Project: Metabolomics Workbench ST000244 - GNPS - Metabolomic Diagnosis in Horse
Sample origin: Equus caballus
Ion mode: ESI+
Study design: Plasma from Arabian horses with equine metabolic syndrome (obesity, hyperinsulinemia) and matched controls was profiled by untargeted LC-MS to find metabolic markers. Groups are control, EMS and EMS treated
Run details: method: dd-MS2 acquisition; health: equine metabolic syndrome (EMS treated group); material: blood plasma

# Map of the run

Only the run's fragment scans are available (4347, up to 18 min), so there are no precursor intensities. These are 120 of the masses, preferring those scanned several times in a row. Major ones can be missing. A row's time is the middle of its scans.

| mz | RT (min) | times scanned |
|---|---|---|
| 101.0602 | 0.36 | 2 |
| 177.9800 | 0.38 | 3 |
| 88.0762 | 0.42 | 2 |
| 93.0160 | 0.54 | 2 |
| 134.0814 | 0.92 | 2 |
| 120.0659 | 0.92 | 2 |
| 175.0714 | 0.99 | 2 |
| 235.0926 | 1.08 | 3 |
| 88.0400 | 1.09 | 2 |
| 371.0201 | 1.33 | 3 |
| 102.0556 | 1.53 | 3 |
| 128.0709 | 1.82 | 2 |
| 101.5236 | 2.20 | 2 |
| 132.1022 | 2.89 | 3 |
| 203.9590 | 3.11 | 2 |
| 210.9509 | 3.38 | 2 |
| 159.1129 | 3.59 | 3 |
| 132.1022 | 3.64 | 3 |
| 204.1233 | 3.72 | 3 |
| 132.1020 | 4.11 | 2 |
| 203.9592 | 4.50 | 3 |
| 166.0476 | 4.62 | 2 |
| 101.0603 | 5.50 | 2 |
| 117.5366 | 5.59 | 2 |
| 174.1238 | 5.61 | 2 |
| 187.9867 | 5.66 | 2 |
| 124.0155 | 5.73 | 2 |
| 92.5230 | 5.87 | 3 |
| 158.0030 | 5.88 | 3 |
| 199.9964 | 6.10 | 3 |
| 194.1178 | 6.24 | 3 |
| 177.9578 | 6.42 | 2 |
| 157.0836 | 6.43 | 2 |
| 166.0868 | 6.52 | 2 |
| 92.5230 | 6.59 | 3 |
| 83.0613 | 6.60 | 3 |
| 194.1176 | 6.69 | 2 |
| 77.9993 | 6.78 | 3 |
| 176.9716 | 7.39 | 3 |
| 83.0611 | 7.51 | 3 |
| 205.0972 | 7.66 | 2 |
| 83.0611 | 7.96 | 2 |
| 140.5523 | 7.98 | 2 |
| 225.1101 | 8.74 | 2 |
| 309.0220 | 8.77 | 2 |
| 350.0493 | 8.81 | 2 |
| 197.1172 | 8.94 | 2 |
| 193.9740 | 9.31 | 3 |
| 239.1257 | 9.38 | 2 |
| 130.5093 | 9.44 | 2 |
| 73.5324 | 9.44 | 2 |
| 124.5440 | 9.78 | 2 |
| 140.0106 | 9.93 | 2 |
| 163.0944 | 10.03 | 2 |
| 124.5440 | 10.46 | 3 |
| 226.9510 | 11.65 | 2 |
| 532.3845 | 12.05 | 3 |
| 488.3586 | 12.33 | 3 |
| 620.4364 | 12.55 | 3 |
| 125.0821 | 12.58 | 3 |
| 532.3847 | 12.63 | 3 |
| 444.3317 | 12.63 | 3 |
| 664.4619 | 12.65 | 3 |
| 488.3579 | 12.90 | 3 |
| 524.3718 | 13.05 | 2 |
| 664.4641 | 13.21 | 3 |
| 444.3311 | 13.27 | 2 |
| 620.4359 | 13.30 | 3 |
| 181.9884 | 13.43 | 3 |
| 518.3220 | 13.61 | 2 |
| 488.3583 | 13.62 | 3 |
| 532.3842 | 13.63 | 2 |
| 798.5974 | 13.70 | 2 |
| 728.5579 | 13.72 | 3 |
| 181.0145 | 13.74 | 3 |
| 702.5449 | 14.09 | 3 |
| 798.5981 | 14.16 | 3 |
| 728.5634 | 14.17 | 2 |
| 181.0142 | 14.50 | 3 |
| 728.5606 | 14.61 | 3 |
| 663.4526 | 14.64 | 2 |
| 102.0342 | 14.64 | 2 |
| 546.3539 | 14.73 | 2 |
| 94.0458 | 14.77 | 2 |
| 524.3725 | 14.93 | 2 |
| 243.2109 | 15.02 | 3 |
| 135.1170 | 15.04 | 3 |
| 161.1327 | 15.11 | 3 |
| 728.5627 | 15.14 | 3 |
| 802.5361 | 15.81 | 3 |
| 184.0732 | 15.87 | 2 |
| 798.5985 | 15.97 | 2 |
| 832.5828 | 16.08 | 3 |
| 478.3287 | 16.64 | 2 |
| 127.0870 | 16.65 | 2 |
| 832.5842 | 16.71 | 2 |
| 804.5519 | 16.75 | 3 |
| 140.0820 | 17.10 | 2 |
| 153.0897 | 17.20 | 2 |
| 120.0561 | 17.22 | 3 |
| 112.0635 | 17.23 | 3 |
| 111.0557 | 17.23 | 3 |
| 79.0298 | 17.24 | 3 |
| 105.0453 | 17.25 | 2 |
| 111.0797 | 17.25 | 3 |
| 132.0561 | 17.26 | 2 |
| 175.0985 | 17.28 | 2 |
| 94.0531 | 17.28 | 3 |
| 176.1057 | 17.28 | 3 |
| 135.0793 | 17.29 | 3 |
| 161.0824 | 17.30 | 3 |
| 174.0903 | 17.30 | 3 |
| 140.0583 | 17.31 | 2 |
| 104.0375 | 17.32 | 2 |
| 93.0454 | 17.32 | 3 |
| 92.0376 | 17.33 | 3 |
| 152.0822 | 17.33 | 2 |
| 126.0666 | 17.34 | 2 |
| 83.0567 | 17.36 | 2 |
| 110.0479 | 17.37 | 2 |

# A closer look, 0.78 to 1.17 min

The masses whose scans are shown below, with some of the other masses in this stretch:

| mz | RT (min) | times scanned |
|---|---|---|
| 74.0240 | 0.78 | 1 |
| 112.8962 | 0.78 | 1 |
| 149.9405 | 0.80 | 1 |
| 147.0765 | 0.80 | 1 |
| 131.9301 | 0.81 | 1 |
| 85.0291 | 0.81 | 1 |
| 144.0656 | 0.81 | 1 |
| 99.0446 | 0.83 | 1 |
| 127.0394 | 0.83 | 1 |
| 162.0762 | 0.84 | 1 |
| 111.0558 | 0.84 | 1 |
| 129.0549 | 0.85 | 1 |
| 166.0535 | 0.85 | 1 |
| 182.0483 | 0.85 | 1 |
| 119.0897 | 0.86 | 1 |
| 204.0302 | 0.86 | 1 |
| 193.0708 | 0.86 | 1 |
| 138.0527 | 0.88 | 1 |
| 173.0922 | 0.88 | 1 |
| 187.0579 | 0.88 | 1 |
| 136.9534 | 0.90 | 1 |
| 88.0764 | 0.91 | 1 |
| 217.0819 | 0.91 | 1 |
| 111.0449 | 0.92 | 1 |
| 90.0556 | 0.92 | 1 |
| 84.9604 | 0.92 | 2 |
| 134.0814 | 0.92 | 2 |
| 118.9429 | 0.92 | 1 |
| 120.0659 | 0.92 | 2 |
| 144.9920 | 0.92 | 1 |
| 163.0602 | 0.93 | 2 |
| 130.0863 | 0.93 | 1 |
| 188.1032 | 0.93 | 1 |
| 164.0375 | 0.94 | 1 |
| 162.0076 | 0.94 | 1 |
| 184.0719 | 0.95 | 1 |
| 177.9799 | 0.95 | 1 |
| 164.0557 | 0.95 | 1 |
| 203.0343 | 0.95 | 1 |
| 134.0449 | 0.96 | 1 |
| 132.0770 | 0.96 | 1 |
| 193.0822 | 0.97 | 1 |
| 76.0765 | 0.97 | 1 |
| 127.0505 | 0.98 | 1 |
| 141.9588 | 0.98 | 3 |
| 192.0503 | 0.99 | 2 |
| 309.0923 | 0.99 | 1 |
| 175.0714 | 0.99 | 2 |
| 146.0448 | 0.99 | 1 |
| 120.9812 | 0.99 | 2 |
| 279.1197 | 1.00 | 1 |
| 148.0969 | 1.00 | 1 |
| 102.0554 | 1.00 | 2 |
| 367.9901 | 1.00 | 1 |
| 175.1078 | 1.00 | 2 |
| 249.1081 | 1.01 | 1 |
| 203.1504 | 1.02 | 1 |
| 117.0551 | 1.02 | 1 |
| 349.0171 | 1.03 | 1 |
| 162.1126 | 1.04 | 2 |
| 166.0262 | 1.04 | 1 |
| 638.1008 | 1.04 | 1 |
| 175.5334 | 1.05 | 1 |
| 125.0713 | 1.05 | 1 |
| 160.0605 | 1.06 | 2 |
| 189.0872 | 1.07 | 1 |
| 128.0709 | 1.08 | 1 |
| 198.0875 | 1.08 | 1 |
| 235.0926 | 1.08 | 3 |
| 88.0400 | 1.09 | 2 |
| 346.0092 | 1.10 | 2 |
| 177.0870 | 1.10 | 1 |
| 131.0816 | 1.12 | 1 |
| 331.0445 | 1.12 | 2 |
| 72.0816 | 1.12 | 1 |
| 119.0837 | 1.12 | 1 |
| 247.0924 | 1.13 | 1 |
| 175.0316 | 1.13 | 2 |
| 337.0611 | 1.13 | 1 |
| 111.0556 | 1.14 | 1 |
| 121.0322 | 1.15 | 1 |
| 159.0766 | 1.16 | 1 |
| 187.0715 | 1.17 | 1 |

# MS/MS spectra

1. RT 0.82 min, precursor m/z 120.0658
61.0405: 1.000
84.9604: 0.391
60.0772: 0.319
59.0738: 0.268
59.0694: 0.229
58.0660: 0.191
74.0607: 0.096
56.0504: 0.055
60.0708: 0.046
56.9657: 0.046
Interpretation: Tentative composition C4H10NO3+.

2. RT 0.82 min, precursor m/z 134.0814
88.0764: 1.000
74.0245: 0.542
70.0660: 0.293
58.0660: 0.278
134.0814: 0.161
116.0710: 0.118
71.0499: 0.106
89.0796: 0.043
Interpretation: C5H12NO3+; most likely C5H11NO3 as [M+H]+. No structure assigned.
Peaks:
  134.0814 C5H12NO3+ precursor
  116.0710 C5H10NO2+ (H2O lost)
  88.0764 C4H10NO+ (CH2O2 lost)
  74.0245 C2H4NO2+ (C3H8O lost)
  71.0499 C4H7O+ (CH5NO2 lost)
  70.0660 C4H8N+ (CH2O2 + H2O lost)
  58.0660 C3H8N+ (C2H4O3 lost)
Candidates for C5H11NO3 [M+H]+, with the chance of each:
  13% 2-amino-4-hydroxypentanoic acid, CC(O)CC(N)C(=O)O
  4% CCC(O)C(N)C(=O)O
  4% 2-Amino-4-hydroxy-3-methylbutanoic acid, CC(CO)C(N)C(=O)O
  4% NC(CCCO)C(=O)O
  75% not listed

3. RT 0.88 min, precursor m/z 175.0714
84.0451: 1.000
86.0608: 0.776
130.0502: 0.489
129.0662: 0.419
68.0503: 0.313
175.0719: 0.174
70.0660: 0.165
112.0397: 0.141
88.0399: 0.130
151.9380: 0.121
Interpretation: Ion formula C6H11N2O4+; adduct and structure open.
Peaks:
  175.0719 C6H11N2O4+ precursor
  130.0502 C5H8NO3+ (CH3NO lost)
  129.0662 C5H9N2O2+ (CH2O2 lost)
  112.0397 C5H6NO2+ (CH5NO2 lost)
  88.0399 C3H6NO2+ (C3H5NO2 lost)
  86.0608 C4H8NO+ (C2H3NO3 lost)
  84.0451 C4H6NO+ (C2H5NO3 lost)
  70.0660 C4H8N+
  68.0503 C4H6N+

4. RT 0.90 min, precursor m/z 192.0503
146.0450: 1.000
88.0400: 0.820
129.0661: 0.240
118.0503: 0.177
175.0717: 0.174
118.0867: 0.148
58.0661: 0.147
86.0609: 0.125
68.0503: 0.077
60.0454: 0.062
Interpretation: [M+H]+ of C6H9NO6, probably Nitrilotriacetic acid, O=C(O)CN(CC(=O)O)CC(=O)O. Likely class: Carboxylic acids and derivatives.
Peaks:
  146.0450 C5H8NO4+ (CH2O2 lost)
  118.0503 C4H8NO3+ (C2H2O3 lost)
  88.0400 C3H6NO2+
  86.0609 C4H8NO+
  68.0503 C4H6N+
  60.0454 C2H6NO+
  58.0661 C3H8N+
Candidates for C6H9NO6 [M+H]+, with the chance of each:
  84% Nitrilotriacetic acid, O=C(O)CN(CC(=O)O)CC(=O)O
  16% not listed

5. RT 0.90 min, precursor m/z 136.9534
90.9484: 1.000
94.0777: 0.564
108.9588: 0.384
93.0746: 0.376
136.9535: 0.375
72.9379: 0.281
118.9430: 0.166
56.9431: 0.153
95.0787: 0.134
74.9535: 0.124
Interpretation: Likely inorganic or metal-containing ion.

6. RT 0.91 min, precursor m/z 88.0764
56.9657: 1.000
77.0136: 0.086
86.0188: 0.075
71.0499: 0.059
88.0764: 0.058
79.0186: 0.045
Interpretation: Tentative composition C4H10NO+. Much of the strong signal is not assigned to this ion.

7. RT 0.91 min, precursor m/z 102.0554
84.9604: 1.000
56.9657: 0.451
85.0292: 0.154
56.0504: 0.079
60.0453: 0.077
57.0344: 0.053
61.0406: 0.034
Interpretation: Ion formula C4H8NO2+; adduct and structure open. Possibly formed in the source. Much of the strong signal is not assigned to this ion.

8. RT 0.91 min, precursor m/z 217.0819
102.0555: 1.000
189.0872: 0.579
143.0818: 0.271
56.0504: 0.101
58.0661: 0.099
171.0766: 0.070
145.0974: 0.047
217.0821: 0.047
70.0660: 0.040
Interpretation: C8H13N2O5+; most likely C8H12N2O5 as [M+H]+. No structure assigned.
Peaks:
  217.0821 C8H13N2O5+ precursor
  189.0872 C7H13N2O4+ (CO lost)
  171.0766 C7H11N2O3+ (CH2O2 lost)
  145.0974 C6H13N2O2+ (C2O3 lost)
  143.0818 C6H11N2O2+ (C2H2O3 lost)
  102.0555 C4H8NO2+
  70.0660 C4H8N+
  58.0661 C3H8N+
  56.0504 C3H6N+
Candidates, with the chance of each:
  19% 2-[4-(carboxymethyl)-3-oxopiperazin-1-yl]acetic acid, O=C(O)CN1CCN(CC(=O)O)C(=O)C1 as [M+H]+
  13% Ethylenediaminetriacetic acid, O=C(O)CNCCN(CC(=O)O)CC(=O)O as [M+H-H2O]+
  3% CC(C(=O)O)N1CC(C(=O)O)NCC1=O as [M+H]+ (in silico)
  65% not listed

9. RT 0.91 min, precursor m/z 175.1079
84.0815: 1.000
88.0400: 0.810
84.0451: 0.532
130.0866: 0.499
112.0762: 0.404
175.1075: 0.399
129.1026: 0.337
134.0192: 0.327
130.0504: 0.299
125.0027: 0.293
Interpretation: C7H15N2O3+; most likely C7H14N2O3 as [M+H]+. No structure assigned.
Peaks:
  175.1075 C7H15N2O3+ precursor
  130.0866 C6H12NO2+ (CH3NO lost)
  130.0504 C5H8NO3+ (C2H7N lost)
  129.1026 C6H13N2O+ (CH2O2 lost)
  112.0762 C6H10NO+ (CH5NO2 lost)
  88.0400 C3H6NO2+ (C4H9NO lost)
  84.0815 C5H10N+ (C2H5NO3 lost)
  84.0451 C4H6NO+ (C3H9NO2 lost)
Candidates for C7H14N2O3 [M+H]+, with the chance of each:
  7% N2-Formyl Lysine, NCCCCC(NC=O)C(=O)O
  4% Theanine, CCNC(=O)CCC(N)C(=O)O
  89% not listed

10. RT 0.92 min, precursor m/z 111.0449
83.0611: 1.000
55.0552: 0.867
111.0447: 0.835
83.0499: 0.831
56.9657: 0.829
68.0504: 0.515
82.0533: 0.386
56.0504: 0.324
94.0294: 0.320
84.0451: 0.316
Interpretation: Tentative composition C6H7O2+. This scan alone may not settle the call.

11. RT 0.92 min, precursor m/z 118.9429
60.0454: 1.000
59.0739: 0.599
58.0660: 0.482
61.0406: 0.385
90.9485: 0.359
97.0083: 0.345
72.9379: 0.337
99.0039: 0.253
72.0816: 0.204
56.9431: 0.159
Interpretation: Precursor loses CO to 90.9485, CH2O2 to 72.9379.

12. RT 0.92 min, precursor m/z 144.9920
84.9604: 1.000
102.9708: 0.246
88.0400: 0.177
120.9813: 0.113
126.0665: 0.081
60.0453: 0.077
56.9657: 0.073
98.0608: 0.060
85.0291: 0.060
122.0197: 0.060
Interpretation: No annotation.

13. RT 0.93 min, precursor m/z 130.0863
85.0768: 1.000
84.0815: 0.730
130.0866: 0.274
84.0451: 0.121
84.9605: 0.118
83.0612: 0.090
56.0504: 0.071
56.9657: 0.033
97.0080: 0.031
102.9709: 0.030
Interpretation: C6H12NO2+; most likely C6H11NO2 as [M+H]+. No structure assigned.

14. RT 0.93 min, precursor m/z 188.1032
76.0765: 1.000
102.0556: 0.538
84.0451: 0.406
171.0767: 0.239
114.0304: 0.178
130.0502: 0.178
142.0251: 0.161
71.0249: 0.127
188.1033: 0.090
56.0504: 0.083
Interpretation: Tentatively Glutamine, NC(=O)CCC(N)C(=O)O (C5H10N2O3, [M+CH3CN+H]+). Another ion of the same compound would help confirm this.
Peaks:
  188.1033 C7H14N3O3+ precursor
  171.0767 C7H11N2O3+ (NH3 lost)
  130.0502 C5H8NO3+ (C2H6N2 lost)
  114.0304 C3H4N3O2+ (C4H10O lost)
  102.0556 C4H8NO2+ (C3H6N2O lost)
  84.0451 C4H6NO+
  76.0765 C3H10NO+
  71.0249 C2H3N2O+
  56.0504 C3H6N+

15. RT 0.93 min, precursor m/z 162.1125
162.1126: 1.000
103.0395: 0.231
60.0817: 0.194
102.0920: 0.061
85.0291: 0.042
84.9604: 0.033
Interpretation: Ion formula C7H16NO3+; adduct and structure open.
Peaks:
  162.1126 C7H16NO3+ precursor
  103.0395 C4H7O3+ (C3H9N lost)
  102.0920 C5H12NO+ (C2H4O2 lost)
  85.0291 C4H5O2+
  60.0817 C3H10N+

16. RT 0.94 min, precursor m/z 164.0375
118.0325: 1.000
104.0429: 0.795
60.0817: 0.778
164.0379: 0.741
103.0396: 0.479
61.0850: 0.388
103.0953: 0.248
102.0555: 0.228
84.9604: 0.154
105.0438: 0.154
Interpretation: Tentative composition C5H10NO3S+. Likely class: Carboxylic acids and derivatives.
Peaks:
  164.0379 C5H10NO3S+ precursor
  118.0325 C4H8NOS+ (CH2O2 lost)
  103.0396 C4H7O3+ (CH3NS lost)
  102.0555 C4H8NO2+ (CH2OS lost)
  60.0817 C3H10N+

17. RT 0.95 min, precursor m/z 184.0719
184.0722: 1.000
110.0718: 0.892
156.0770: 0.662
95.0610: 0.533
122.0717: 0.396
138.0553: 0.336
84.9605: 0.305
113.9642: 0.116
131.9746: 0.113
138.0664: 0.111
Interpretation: Tentatively 2-formamido-3-(1H-imidazol-5-yl)propanoic acid, O=CNC(Cc1cnc[nH]1)C(=O)O (C7H9N3O3, [M+H]+). Likely class: Carboxylic acids and derivatives.
Peaks:
  184.0722 C7H10N3O3+ precursor
  156.0770 C6H10N3O2+ (CO lost)
  138.0664 C6H8N3O+ (CH2O2 lost)
  122.0717 C6H8N3+ (CH2O3 lost)
  110.0718 C5H8N3+ (C2H2O3 lost)
  95.0610 C5H7N2+ (C2H3NO3 lost)
Candidates for C7H9N3O3 [M+H]+, with the chance of each:
  61% 2-formamido-3-(1H-imidazol-5-yl)propanoic acid, O=CNC(Cc1cnc[nH]1)C(=O)O
  39% not listed

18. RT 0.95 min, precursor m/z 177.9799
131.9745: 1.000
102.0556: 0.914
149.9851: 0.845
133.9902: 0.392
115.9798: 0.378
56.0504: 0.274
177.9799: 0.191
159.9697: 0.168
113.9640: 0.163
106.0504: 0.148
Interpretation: Likely inorganic or metal-containing ion.

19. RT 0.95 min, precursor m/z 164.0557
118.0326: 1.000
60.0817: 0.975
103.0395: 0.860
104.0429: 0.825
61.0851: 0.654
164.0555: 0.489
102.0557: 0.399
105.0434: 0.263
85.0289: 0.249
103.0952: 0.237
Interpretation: Tentative composition C5H10NO5+. Another ion of the same compound would help confirm this.

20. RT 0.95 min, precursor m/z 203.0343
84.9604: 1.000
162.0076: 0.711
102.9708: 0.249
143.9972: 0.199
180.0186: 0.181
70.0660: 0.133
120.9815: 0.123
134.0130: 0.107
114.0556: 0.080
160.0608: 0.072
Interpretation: Probably not a sample metabolite as such: calcium adduct ion, CaC5H11N2O4+.

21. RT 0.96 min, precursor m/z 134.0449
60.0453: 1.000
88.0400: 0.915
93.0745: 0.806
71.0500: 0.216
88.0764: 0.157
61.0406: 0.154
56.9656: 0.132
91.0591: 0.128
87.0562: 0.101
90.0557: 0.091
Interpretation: C4H8NO4+; most likely C4H7NO4 as [M+H]+. No structure assigned.
Peaks:
  90.0557 C3H8NO2+ (CO2 lost)
  88.0400 C3H6NO2+ (CH2O2 lost)
  60.0453 C2H6NO+ (C2H2O3 lost)
Candidates for C4H7NO4 [M+H]+, with the chance of each:
  6% Aspartic acid, NC(CC(=O)O)C(=O)O
  6% Iminodiacetic acid, O=C(O)CNCC(=O)O
  4% 2-amino-3-hydroxy-4-oxobutanoic acid, NC(C(=O)O)C(O)C=O (in silico)
  3% 3-amino-2-hydroxy-4-oxobutanoic acid, NC(C=O)C(O)C(=O)O (in silico)
  81% not listed

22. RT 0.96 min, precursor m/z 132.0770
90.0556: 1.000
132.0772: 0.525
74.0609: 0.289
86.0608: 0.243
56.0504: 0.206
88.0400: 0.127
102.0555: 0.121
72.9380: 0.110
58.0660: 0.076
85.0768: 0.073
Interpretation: [M+H]+ of C4H9N3O2, probably Creatine, CN(CC(=O)O)C(=N)N. Likely class: Carboxylic acids and derivatives.
Peaks:
  132.0772 C4H10N3O2+ precursor
  90.0556 C3H8NO2+ (CH2N2 lost)
  88.0400 C3H6NO2+ (CH4N2 lost)
  74.0609 C3H8NO+ (CH2N2O lost)
  58.0660 C3H8N+ (CH2N2O2 lost)
  56.0504 C3H6N+ (CH4N2O2 lost)
Candidates for C4H9N3O2 [M+H]+, with the chance of each:
  84% Creatine, CN(CC(=O)O)C(=N)N
  16% not listed

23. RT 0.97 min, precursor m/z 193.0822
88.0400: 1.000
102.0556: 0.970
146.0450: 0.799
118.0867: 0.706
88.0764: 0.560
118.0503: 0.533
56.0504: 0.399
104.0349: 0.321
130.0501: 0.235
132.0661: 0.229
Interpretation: C6H13N2O5+; most likely C6H12N2O5 as [M+H]+. No structure assigned.
Peaks:
  146.0450 C5H8NO4+ (CH5NO lost)
  132.0661 C5H10NO3+ (CH3NO2 lost)
  130.0501 C5H8NO3+ (CH5NO2 lost)
  118.0867 C5H12NO2+ (CHNO3 lost)
  118.0503 C4H8NO3+ (C2H5NO2 lost)
  104.0349 C3H6NO3+ (C3H7NO2 lost)
  102.0556 C4H8NO2+ (C2H5NO3 lost)
  88.0764 C4H10NO+
  88.0400 C3H6NO2+
  56.0504 C3H6N+

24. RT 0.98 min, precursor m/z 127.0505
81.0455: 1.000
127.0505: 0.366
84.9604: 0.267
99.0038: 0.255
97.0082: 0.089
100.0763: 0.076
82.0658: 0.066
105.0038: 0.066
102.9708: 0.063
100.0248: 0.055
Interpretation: Tentatively 4-imidazoleacetic acid, O=C(O)Cc1cnc[nH]1 (C5H6N2O2, [M+H]+).
Peaks:
  127.0505 C5H7N2O2+ precursor
  81.0455 C4H5N2+ (CH2O2 lost)
Candidates for C5H6N2O2 [M+H]+, with the chance of each:
  58% 4-imidazoleacetic acid, O=C(O)Cc1cnc[nH]1
  42% not listed

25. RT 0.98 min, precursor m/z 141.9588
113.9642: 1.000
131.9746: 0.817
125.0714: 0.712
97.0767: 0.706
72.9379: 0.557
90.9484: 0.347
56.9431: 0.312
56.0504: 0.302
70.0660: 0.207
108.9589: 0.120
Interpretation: Likely inorganic or metal-containing ion. This scan alone may not settle the call.

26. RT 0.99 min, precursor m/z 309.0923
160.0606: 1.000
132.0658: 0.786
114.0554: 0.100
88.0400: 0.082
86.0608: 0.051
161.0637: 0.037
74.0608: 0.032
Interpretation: C10H17N2O9+; most likely C10H16N2O9 as [M+H]+. No structure assigned.
Peaks:
  160.0606 C6H10NO4+
  132.0658 C5H10NO3+
  114.0554 C5H8NO2+
  88.0400 C3H6NO2+
  86.0608 C4H8NO+
Candidates for C10H16N2O9 [M+H]+, with the chance of each:
  18% O=C(O)CN(CC[N+]([O-])(CC(=O)O)CC(=O)O)CC(=O)O (in silico)
  14% O=C(O)CN(CCN(CC(=O)O)C(O)C(=O)O)CC(=O)O
  68% not listed

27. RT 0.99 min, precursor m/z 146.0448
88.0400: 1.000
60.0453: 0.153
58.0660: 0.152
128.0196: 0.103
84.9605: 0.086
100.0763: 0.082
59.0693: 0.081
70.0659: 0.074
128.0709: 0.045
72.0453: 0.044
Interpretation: Tentative composition C5H8NO4+.
Peaks:
  88.0400 C3H6NO2+ (C2H2O2 lost)
  72.0453 C3H6NO+ (C2H2O3 lost)
  60.0453 C2H6NO+ (C3H2O3 lost)
  58.0660 C3H8N+ (C2O4 lost)

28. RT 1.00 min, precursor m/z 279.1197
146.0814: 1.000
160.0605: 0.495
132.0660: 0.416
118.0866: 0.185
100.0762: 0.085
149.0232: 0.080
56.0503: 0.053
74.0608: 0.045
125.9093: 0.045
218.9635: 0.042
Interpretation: [M+H]+ of C10H18N2O7, probably Hydroxyethylethylenediaminetriacetic acid, O=C(O)CN(CCO)CCN(CC(=O)O)CC(=O)O.
Peaks:
  160.0605 C6H10NO4+ from *CCN(CC(=O)O)CC(=O)O
  149.0232 C8H5O3+
  146.0814 C6H12NO3+ from *CCN(CCO)CC(=O)O
  132.0660 C5H10NO3+ from *CN(CCO)CC(=O)O
  118.0866 C5H12NO2+
  100.0762 C5H10NO+
  74.0608 C3H8NO+
  56.0503 C3H6N+
Candidates for C10H18N2O7 [M+H]+, with the chance of each:
  80% Hydroxyethylethylenediaminetriacetic acid, O=C(O)CN(CCO)CCN(CC(=O)O)CC(=O)O
  20% not listed

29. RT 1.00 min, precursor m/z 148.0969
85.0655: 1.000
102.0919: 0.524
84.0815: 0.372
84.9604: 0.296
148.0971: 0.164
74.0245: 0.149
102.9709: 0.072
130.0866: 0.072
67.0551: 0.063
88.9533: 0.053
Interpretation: Ion formula C6H14NO3+; adduct and structure open.
Peaks:
  148.0971 C6H14NO3+ precursor
  130.0866 C6H12NO2+ (H2O lost)
  102.0919 C5H12NO+ (CH2O2 lost)
  85.0655 C5H9O+ (CH5NO2 lost)
  84.0815 C5H10N+ (CH2O2 + H2O lost)
  74.0245 C2H4NO2+ (C4H10O lost)
  67.0551 C5H7+

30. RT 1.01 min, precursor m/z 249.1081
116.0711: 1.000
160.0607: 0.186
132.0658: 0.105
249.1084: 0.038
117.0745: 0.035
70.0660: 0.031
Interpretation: C9H17N2O6+; most likely C9H16N2O6 as [M+H]+. No structure assigned.
Peaks:
  249.1084 C9H17N2O6+ precursor
  160.0607 C6H10NO4+ (C3H7NO2 lost)
  132.0658 C5H10NO3+
  116.0711 C5H10NO2+
Candidates for C9H16N2O6 [M+H]+, with the chance of each:
  49% 2-[2-[bis(carboxymethyl)amino]ethyl-methylamino]acetic acid, CN(CCN(CC(=O)O)CC(=O)O)CC(=O)O
  6% CC(NCCN(CC(=O)O)CC(=O)O)C(=O)O (in silico)
  45% not listed

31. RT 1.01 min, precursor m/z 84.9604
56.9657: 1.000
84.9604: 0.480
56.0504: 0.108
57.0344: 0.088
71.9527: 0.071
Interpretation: Likely inorganic or metal-containing ion.

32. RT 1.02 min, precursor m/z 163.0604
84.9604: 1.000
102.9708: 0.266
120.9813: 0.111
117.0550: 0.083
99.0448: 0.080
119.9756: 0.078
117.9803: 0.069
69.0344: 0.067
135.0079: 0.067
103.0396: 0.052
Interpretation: Tentative composition C6H11O5+. Much of the strong signal is not assigned to this ion.

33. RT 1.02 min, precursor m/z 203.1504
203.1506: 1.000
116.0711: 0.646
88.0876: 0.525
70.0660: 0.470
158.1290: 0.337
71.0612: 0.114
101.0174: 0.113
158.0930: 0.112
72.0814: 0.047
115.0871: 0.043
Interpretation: Tentatively Symmetric dimethylarginine, CN=C(NC)NCCCC(N)C(=O)O (C8H18N4O2, [M+H]+). Likely class: Carboxylic acids and derivatives.
Peaks:
  203.1506 C8H19N4O2+ precursor
  158.1290 C7H16N3O+ (CH3NO lost)
  158.0930 C6H12N3O2+ (C2H7N lost)
  116.0711 C5H10NO2+ (C3H9N3 lost)
  115.0871 C5H11N2O+ (C3H8N2O lost)
  88.0876 C3H10N3+
  72.0814 C4H10N+
  71.0612 C3H7N2+
  70.0660 C4H8N+
Candidates for C8H18N4O2 [M+H]+, with the chance of each:
  53% Symmetric dimethylarginine, CN=C(NC)NCCCC(N)C(=O)O
  12% N,N-dimethylarginine, [H]N=C(NCCCC(N)C(=O)O)N(C)C
  35% not listed

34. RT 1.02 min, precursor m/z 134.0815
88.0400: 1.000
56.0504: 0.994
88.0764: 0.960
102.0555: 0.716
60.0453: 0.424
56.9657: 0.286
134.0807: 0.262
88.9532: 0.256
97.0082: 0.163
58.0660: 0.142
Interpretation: Tentatively 2-amino-4-methoxybutanoic acid, COCCC(N)C(=O)O (C5H11NO3, [M+H]+).
Peaks:
  134.0807 C5H12NO3+ precursor
  102.0555 C4H8NO2+ (CH4O lost)
  88.0764 C4H10NO+ (CH2O2 lost)
  88.0400 C3H6NO2+ (C2H6O lost)
  60.0453 C2H6NO+ (C3H6O2 lost)
  58.0660 C3H8N+ (C2H4O3 lost)
  56.0504 C3H6N+ (C2H6O3 lost)
Candidates for C5H11NO3 [M+H]+, with the chance of each:
  68% 2-amino-4-methoxybutanoic acid, COCCC(N)C(=O)O
  5% O-methyl-threonine, COC(C)C(N)C(=O)O
  27% not listed

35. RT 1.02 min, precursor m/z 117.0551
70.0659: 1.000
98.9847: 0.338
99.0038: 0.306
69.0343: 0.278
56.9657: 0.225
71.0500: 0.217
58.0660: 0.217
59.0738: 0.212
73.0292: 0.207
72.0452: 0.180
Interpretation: Precursor loses CH2O2 to 71.0500. Low-mass fragments fit 73.0292 C3H5O2+, 72.0452 C3H6NO+, 71.0500 C4H7O+, 69.0343 C4H5O+.

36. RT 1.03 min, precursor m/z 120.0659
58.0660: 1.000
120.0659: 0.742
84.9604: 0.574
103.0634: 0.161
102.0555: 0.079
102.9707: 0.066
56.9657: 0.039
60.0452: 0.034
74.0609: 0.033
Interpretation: Ion formula C4H10NO3+; adduct and structure open.
Peaks:
  120.0659 C4H10NO3+ precursor
  102.0555 C4H8NO2+ (H2O lost)
  58.0660 C3H8N+ (CH2O3 lost)
Candidates for C4H9NO3 [M+H]+, with the chance of each:
  7% 2-hydroxy-N,N-dimethyl-2-oxoethanamine oxide, C[N+](C)([O-])CC(=O)O (in silico)
  4% 2-[hydroxy(methyl)amino]propanoic acid, CC(C(=O)O)N(C)O (in silico)
  89% not listed

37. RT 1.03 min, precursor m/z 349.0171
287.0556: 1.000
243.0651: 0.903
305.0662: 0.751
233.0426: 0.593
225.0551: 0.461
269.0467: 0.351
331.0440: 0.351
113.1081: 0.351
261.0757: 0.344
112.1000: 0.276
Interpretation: Low-mass fragments fit 113.1081 C6H13N2+.

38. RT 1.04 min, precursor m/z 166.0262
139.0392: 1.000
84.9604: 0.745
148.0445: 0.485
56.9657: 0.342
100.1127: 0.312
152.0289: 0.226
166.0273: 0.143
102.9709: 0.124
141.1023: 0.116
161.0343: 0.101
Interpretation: Ion formula C6H9KNO2+; adduct and structure open. Another ion of the same compound would help confirm this.

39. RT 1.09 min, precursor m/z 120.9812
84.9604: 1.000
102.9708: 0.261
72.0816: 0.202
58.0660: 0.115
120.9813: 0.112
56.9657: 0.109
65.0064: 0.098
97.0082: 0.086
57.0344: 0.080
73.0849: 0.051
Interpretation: Precursor loses H2O to 102.9708, 2 H2O to 84.9604, CH2O2 + H2O to 56.9657.

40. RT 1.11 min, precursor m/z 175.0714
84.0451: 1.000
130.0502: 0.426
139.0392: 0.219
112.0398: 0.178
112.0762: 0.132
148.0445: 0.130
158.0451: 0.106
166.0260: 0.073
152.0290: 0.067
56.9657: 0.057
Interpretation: Ion formula C6H11N2O4+; adduct and structure open. Likely class: Carboxylic acids and derivatives.
Peaks:
  158.0451 C6H8NO4+ (NH3 lost)
  130.0502 C5H8NO3+ (CH3NO lost)
  112.0398 C5H6NO2+ (CH5NO2 lost)
  84.0451 C4H6NO+ (C2H5NO3 lost)

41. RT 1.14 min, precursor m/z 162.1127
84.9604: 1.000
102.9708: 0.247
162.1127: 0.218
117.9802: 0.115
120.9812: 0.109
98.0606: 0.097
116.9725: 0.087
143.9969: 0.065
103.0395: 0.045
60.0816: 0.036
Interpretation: Ion formula C7H16NO3+; adduct and structure open. This scan alone may not settle the call. Much of the strong signal is not assigned to this ion.

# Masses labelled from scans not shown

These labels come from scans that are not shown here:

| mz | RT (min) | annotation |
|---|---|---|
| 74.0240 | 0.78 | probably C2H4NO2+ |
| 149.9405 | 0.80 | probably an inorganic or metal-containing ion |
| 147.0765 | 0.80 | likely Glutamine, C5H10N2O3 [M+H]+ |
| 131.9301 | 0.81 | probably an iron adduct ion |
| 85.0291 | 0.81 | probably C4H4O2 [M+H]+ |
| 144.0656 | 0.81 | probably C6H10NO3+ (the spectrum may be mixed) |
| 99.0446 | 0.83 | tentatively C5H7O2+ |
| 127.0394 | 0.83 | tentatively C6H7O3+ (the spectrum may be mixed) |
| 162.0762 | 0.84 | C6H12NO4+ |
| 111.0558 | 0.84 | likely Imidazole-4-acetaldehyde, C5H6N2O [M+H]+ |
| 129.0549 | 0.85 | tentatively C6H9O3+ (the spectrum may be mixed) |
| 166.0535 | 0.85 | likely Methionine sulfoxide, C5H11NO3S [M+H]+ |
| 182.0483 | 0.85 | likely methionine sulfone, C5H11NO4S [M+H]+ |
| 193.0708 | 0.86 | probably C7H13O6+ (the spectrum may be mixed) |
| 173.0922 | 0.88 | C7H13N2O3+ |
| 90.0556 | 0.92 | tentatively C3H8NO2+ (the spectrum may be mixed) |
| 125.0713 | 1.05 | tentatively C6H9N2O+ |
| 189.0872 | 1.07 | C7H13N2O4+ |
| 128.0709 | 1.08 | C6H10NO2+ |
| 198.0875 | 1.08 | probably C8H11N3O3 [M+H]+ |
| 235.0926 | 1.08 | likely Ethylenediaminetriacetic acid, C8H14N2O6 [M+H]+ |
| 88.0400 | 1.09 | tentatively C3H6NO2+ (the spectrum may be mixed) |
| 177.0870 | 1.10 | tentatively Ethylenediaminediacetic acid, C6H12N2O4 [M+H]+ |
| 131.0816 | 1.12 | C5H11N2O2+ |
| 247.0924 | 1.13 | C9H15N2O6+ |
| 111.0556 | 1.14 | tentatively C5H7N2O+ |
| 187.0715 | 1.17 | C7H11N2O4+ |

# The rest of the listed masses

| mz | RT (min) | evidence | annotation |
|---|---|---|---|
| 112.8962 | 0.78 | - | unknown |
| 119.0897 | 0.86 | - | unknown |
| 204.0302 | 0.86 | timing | probably [M+Na]+ of the molecule that gives 182.0483 (likely methionine sulfone) |
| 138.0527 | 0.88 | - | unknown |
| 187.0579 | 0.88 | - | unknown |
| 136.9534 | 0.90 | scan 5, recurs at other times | probably an inorganic or metal-containing ion (perhaps background, or a peak's tail) |
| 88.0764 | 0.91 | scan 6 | tentatively C4H10NO+ (the spectrum may be mixed) |
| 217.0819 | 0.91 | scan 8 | probably C8H12N2O5 [M+H]+ |
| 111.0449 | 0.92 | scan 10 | tentatively C6H7O2+ |
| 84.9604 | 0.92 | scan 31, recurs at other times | probably an inorganic or metal-containing ion (perhaps background, or a peak's tail) |
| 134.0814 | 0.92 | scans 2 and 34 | tentatively 2-amino-4-methoxybutanoic acid, C5H11NO3 [M+H]+ |
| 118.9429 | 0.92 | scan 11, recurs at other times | unknown (perhaps background, or a peak's tail) |
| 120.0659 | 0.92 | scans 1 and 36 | tentatively C4H10NO3+ |
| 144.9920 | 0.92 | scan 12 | unknown |
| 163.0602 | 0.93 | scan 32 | tentatively C6H11O5+ (the spectrum may be mixed) |
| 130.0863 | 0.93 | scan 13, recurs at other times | probably C6H11NO2 [M+H]+ (perhaps background, or a peak's tail) |
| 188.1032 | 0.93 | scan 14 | tentatively Glutamine, C5H10N2O3 [M+CH3CN+H]+ |
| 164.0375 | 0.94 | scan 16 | tentatively C5H10NO3S+ |
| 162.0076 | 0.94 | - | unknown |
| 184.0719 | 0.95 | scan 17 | tentatively 2-formamido-3-(1H-imidazol-5-yl)propanoic acid, C7H9N3O3 [M+H]+ |
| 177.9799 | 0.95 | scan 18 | probably an inorganic or metal-containing ion |
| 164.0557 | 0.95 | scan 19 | tentatively C5H10NO5+ |
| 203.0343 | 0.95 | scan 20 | probably a calcium adduct ion |
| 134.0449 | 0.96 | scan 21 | probably C4H7NO4 [M+H]+ |
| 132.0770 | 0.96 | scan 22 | likely Creatine, C4H9N3O2 [M+H]+ |
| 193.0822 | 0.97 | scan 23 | probably C6H12N2O5 [M+H]+ |
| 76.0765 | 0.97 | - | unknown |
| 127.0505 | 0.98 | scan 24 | tentatively 4-imidazoleacetic acid, C5H6N2O2 [M+H]+ |
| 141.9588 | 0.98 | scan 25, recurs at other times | probably an inorganic or metal-containing ion (perhaps background, or a peak's tail) |
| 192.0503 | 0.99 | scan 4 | likely Nitrilotriacetic acid, C6H9NO6 [M+H]+, usually a lab contaminant |
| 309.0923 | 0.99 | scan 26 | probably C10H16N2O9 [M+H]+ |
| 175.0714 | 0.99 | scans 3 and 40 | C6H11N2O4+ |
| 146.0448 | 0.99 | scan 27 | tentatively C5H8NO4+ |
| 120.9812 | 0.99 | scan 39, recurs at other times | unknown (perhaps background, or a peak's tail) |
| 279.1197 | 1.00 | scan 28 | likely Hydroxyethylethylenediaminetriacetic acid, C10H18N2O7 [M+H]+, usually a lab contaminant |
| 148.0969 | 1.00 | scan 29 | C6H14NO3+ |
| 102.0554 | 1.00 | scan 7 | probably C4H8NO2+ (the spectrum may be mixed) |
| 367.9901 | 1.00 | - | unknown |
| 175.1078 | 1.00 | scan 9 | probably C7H14N2O3 [M+H]+ |
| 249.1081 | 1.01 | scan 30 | probably C9H16N2O6 [M+H]+ |
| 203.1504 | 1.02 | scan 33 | tentatively Symmetric dimethylarginine, C8H18N4O2 [M+H]+ |
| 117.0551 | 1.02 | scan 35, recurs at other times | unknown (perhaps background, or a peak's tail) |
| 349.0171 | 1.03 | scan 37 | unknown |
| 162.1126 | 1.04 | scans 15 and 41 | C7H16NO3+ |
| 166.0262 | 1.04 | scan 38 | probably C6H9KNO2+ |
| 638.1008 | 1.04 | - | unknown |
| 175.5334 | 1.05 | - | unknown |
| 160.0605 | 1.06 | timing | probably [M+H-NH3]+ of the molecule that gives 177.0870 (tentatively Ethylenediaminediacetic acid) |
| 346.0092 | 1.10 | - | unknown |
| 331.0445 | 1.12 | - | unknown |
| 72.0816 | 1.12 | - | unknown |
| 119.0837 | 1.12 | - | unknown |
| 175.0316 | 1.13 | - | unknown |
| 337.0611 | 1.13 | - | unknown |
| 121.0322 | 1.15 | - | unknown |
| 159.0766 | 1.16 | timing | probably [M+H-H2O]+ of the molecule that gives 177.0870 (tentatively Ethylenediaminediacetic acid) |

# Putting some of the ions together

- At 0.85 min, 2 masses probably come from one molecule, likely methionine sulfone (C5H11NO4S): 182.0483 [M+H]+ and 204.0302 [M+Na]+.
- At 1.10 min, 3 masses probably come from one molecule, tentatively Ethylenediaminediacetic acid (C6H12N2O4): 177.0870 [M+H]+, 159.0766 [M+H-H2O]+ and 160.0605 [M+H-NH3]+.